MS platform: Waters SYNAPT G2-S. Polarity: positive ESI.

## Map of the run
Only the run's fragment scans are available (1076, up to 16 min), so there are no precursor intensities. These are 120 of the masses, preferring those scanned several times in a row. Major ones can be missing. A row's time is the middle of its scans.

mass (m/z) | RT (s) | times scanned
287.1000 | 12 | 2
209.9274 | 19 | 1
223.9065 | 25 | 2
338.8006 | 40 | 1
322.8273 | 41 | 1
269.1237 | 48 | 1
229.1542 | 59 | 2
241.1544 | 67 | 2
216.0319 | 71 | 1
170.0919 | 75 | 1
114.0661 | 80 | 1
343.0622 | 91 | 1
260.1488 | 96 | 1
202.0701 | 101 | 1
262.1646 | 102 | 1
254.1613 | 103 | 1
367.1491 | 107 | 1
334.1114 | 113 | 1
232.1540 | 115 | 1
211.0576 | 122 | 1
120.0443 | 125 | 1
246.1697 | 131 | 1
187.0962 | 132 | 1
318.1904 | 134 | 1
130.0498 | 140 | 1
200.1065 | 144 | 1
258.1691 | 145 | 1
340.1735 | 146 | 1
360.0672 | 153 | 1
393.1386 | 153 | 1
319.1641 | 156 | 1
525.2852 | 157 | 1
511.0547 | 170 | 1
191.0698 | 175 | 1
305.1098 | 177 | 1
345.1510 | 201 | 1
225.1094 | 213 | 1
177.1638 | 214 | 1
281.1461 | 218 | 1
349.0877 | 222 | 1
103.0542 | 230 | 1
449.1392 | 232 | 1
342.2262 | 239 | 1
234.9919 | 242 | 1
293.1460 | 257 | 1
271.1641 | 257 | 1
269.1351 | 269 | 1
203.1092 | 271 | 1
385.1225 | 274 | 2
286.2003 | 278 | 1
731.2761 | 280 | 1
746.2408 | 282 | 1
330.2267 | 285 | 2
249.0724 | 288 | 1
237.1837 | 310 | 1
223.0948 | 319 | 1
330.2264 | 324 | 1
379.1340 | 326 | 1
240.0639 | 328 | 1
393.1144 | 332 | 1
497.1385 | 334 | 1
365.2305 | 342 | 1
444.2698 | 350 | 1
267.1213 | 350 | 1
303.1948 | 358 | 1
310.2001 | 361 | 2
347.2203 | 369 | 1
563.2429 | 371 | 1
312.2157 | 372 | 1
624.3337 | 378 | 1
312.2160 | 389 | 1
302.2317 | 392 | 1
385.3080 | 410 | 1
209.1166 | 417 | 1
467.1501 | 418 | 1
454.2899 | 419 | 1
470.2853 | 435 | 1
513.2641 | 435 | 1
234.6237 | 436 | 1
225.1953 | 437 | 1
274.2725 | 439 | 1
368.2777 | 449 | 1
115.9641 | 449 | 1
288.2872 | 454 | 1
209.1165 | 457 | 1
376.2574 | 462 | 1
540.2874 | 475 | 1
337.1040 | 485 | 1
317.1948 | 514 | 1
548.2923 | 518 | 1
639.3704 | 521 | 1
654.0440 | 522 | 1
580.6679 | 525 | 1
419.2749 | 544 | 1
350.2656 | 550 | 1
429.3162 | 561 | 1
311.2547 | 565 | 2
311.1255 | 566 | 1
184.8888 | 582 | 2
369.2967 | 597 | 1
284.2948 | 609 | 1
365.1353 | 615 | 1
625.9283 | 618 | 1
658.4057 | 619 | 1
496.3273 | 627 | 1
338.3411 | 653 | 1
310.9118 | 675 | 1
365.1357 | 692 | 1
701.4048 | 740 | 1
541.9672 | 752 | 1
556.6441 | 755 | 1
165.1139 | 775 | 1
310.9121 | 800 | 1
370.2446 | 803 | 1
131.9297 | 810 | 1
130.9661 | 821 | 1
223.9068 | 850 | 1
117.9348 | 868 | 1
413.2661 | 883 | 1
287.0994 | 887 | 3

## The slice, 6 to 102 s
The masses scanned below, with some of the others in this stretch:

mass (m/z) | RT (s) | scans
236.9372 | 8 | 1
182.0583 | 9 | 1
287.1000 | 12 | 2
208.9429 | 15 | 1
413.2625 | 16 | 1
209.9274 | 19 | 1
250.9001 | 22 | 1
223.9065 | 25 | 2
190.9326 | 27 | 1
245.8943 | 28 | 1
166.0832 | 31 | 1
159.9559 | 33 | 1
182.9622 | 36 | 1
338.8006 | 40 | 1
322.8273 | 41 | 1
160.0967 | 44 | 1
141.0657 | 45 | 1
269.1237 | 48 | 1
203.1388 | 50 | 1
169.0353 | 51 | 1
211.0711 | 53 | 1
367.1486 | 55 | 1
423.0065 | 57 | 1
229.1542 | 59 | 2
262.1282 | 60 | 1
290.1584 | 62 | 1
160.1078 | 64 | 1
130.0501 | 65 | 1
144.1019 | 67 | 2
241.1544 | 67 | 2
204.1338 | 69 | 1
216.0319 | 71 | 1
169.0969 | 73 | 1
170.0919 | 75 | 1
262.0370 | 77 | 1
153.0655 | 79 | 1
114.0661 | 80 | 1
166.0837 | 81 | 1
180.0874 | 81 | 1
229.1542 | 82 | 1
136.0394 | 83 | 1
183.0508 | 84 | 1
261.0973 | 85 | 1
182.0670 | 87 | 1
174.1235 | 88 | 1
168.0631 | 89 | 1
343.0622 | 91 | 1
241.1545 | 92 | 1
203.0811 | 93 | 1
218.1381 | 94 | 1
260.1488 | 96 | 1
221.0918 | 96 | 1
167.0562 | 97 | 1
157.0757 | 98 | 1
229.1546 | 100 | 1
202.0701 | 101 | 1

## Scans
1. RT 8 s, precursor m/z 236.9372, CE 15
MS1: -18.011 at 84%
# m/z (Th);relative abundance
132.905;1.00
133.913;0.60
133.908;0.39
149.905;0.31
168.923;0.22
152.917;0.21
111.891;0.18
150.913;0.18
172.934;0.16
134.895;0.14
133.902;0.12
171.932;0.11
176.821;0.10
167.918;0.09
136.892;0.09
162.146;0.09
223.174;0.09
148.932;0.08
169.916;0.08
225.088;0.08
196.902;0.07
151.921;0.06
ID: Reads as inorganic or metal-containing ion. This scan alone may not settle the call.

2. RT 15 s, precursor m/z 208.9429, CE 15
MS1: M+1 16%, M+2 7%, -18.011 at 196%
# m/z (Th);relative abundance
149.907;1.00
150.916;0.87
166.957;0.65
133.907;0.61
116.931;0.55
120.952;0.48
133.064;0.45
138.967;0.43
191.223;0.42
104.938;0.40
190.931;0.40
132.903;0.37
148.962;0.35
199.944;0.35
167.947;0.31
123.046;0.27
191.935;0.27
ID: Reads as inorganic or metal-containing ion. This scan alone may not settle the call.

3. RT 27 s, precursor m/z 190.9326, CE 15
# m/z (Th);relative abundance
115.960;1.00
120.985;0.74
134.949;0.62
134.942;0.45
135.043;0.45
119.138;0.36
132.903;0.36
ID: Reads as inorganic or metal-containing ion. This scan alone may not settle the call.

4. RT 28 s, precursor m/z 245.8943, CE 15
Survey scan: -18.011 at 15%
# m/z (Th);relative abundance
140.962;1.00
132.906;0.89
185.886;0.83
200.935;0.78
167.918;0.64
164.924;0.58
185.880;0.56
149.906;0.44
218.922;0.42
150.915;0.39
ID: Reads as inorganic or metal-containing ion. This scan alone may not settle the call.

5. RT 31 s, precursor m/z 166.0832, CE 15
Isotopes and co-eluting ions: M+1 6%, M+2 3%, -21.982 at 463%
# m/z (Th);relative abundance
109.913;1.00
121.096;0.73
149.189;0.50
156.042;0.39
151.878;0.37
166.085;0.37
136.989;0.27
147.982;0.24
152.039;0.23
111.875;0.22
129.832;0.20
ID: Best ion formula, uncertain: C7H13NNaO2+. This ion alone may not settle the call. Much of the strong signal is not assigned to this ion.

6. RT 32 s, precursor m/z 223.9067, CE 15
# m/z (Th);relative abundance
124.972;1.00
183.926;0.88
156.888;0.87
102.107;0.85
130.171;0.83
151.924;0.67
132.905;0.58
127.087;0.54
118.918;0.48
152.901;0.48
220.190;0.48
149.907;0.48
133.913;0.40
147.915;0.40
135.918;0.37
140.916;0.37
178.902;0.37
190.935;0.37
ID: Reads as inorganic or metal-containing ion. This scan alone may not settle the call.

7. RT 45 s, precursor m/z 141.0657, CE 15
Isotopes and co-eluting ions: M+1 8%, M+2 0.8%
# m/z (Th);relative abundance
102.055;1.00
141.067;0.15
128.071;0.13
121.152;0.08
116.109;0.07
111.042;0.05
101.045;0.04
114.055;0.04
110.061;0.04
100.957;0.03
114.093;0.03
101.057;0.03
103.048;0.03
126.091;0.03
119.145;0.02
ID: The ion is C6H9N2O2+. This scan alone may not settle the call.
Annotated peaks:
102.055 C4H8NO2+
114.055 C5H8NO2+
141.067 C6H9N2O2+ precursor

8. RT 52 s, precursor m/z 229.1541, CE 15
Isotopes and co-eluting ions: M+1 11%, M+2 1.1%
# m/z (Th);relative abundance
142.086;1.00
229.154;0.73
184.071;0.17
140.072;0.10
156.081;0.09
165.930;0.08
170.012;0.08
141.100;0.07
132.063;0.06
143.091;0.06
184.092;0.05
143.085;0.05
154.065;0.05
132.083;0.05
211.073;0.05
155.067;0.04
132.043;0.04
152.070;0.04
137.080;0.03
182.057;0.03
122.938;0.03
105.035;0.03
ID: Tentatively Tmap, CC(C(=O)N1CCCC1C(=O)[O-])[N+](C)(C)C (C11H21N2O3, [M]+). This scan alone may not settle the call.
Annotated peaks:
140.072 C7H10NO2+
142.086 C7H12NO2+
229.154 C11H21N2O3+ precursor
Chance of each structure for C11H20N2O3 [M]+:
63% Tmap, CC(C(=O)N1CCCC1C(=O)[O-])[N+](C)(C)C
37% not listed

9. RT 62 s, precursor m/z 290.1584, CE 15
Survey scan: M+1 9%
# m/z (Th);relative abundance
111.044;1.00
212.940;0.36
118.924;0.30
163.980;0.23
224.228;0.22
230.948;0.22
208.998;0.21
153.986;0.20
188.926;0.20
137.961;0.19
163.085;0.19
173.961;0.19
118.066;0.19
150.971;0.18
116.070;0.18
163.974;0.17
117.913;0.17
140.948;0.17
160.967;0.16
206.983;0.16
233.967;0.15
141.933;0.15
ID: By mass alone: 118.066 C8H8N+, 116.070 C5H10NO2+.

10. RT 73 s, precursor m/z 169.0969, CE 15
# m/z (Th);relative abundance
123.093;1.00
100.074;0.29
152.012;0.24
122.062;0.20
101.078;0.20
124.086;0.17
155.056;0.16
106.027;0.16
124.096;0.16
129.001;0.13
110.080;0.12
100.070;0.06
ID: Best ion formula, uncertain: C8H13N2O2+. Much of the strong signal is not assigned to this ion. The spectrum may be mixed.

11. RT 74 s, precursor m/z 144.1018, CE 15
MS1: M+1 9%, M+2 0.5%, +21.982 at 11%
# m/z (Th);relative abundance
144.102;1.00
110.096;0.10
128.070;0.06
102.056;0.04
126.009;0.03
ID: The ion is C7H14NO2+.

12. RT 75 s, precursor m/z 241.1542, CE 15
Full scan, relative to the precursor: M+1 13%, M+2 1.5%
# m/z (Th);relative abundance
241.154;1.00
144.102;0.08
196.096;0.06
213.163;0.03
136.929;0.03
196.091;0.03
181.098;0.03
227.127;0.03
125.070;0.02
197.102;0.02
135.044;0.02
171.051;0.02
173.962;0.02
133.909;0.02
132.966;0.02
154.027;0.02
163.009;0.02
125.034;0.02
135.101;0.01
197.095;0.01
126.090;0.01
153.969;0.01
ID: Best ion formula, uncertain: C12H21N2O3+. This scan alone may not settle the call.

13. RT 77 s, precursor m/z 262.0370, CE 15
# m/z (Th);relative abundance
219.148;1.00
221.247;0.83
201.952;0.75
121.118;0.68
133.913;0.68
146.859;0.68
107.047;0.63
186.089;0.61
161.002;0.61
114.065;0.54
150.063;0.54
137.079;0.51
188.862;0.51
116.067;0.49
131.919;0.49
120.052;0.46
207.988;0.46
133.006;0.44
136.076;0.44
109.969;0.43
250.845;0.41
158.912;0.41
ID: Best ion formula, uncertain: C9H12NO6S+. This scan alone may not settle the call. Much of the strong signal is not assigned to this ion. The spectrum may be mixed.

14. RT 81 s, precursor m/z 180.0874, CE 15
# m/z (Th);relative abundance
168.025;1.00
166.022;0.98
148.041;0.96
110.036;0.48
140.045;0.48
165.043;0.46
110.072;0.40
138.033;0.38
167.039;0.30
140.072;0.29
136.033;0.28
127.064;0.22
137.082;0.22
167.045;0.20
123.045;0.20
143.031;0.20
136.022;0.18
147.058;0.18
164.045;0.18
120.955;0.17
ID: Best ion formula, uncertain: C7H10N5O+. This scan alone may not settle the call. Much of the strong signal is not assigned to this ion.

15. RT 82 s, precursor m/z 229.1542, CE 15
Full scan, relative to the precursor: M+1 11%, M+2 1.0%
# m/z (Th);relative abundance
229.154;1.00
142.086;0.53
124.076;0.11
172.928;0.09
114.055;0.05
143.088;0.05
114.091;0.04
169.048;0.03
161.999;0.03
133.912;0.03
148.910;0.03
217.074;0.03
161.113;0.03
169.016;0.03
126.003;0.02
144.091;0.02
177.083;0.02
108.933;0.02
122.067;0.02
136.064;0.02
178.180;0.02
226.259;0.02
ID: Best ion formula, uncertain: C11H21N2O3+.
Annotated peaks:
114.055 C5H8NO2+
114.091 C6H12NO+
124.076 C7H10NO+
142.086 C7H12NO2+
229.154 C11H21N2O3+ precursor

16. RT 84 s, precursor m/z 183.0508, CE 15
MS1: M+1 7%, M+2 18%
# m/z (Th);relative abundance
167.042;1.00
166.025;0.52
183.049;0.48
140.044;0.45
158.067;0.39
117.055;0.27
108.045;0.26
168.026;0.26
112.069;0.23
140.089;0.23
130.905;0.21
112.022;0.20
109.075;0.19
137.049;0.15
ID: Best ion formula, uncertain: C6H7N4O3+. Much of the strong signal is not assigned to this ion.

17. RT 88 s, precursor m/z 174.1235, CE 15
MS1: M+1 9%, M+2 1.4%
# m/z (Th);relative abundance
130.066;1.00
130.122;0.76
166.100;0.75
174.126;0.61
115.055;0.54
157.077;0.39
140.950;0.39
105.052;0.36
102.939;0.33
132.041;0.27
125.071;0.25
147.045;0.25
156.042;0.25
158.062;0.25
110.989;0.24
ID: No annotation.

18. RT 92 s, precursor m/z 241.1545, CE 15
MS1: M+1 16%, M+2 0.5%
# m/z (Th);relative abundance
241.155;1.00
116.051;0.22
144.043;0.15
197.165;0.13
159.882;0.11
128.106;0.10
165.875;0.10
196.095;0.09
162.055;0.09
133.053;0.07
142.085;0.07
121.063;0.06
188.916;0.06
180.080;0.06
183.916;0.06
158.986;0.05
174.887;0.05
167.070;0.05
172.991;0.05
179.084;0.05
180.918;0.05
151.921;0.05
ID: Best ion formula, uncertain: C12H21N2O3+. This scan alone may not settle the call.

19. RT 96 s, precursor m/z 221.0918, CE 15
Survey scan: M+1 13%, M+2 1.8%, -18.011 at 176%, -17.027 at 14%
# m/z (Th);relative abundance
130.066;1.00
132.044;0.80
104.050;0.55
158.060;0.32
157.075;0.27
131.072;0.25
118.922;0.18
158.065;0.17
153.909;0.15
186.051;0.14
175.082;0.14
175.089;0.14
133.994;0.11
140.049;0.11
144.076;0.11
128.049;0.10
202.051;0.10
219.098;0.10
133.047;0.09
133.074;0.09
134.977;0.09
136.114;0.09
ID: Best ion formula, uncertain: C11H13N2O3+.
Annotated peaks:
104.050 C7H6N+
128.049 C9H6N+
130.066 C9H8N+
132.044 C8H6NO+
140.049 C10H6N+
157.075 C10H9N2+
158.060 C10H8NO+
Chance of each structure:
19% Oxindolylalanine, NC(CC1C(=O)Nc2ccccc21)C(=O)O as [M+H]+
8% 2-hydroxy-tryptophan, NC(Cc1c(O)[nH]c2ccccc12)C(=O)O as [M+H]+
4% Indole-3-pyrubate, O=C(O)C(=O)Cc1c[nH]c2ccccc12 as [M+NH4]+
69% not listed

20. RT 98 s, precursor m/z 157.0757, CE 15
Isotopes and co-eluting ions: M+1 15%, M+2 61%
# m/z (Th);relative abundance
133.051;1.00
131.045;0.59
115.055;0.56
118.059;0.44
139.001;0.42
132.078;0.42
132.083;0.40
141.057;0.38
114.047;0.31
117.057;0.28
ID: Best ion formula, uncertain: C10H9N2+. Possibly formed in the source. Much of the strong signal is not assigned to this ion.

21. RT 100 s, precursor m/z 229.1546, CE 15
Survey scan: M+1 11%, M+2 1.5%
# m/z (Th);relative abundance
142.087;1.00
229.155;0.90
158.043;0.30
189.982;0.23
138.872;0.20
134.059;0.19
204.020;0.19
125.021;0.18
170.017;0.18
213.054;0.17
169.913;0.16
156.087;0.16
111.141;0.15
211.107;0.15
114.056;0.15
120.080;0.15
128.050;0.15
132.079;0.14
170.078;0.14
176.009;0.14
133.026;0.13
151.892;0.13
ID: The ion is C11H21N2O3+. This scan alone may not settle the call. Much of the strong signal is not assigned to this ion.

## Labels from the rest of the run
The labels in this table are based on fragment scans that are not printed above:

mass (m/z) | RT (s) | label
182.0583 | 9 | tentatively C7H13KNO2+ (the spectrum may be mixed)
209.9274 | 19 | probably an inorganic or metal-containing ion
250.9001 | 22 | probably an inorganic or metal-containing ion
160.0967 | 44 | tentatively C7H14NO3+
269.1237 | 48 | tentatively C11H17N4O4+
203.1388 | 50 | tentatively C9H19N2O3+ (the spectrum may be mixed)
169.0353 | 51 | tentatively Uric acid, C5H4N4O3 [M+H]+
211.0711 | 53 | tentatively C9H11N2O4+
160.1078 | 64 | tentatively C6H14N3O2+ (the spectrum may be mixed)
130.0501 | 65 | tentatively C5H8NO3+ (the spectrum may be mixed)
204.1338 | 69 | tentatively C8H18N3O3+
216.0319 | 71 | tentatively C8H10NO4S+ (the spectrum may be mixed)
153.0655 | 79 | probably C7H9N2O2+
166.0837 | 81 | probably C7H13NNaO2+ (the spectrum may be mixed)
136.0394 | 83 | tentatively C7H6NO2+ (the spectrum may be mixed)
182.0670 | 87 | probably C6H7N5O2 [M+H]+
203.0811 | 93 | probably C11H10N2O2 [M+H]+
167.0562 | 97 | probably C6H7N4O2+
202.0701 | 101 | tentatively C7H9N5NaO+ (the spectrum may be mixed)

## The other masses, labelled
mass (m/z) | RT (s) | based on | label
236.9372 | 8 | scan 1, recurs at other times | probably an inorganic or metal-containing ion (perhaps background, or a peak's tail)
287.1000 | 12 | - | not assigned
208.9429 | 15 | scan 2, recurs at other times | probably an inorganic or metal-containing ion (perhaps background, or a peak's tail)
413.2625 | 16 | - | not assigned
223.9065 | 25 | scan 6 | probably an inorganic or metal-containing ion
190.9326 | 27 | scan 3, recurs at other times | probably an inorganic or metal-containing ion (perhaps background, or a peak's tail)
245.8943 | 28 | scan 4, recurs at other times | probably an inorganic or metal-containing ion (perhaps background, or a peak's tail)
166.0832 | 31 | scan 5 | tentatively C7H13NNaO2+ (the spectrum may be mixed)
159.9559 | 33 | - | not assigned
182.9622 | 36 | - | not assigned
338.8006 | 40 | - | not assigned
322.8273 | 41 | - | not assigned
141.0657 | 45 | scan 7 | probably C6H9N2O2+
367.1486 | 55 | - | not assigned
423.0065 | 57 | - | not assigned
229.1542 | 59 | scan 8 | tentatively Tmap, C11H21N2O3 [M]+
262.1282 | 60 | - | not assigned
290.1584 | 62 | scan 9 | not assigned
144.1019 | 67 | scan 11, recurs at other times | probably C7H14NO2+ (perhaps background, or a peak's tail)
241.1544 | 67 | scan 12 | tentatively C12H21N2O3+
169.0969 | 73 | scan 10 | tentatively C8H13N2O2+ (the spectrum may be mixed)
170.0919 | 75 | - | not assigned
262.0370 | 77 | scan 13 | tentatively C9H12NO6S+ (the spectrum may be mixed)
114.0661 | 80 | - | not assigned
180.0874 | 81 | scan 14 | tentatively C7H10N5O+ (the spectrum may be mixed)
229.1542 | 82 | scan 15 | tentatively C11H21N2O3+
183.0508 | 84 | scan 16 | tentatively C6H7N4O3+ (the spectrum may be mixed)
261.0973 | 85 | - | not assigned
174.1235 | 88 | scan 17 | not assigned
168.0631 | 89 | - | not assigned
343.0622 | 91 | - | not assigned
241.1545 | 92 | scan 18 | tentatively C12H21N2O3+
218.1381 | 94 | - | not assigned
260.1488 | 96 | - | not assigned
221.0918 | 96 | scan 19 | tentatively C11H13N2O3+
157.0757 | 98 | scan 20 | tentatively C10H9N2+ (the spectrum may be mixed)
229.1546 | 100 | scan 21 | probably C11H21N2O3+ (the spectrum may be mixed)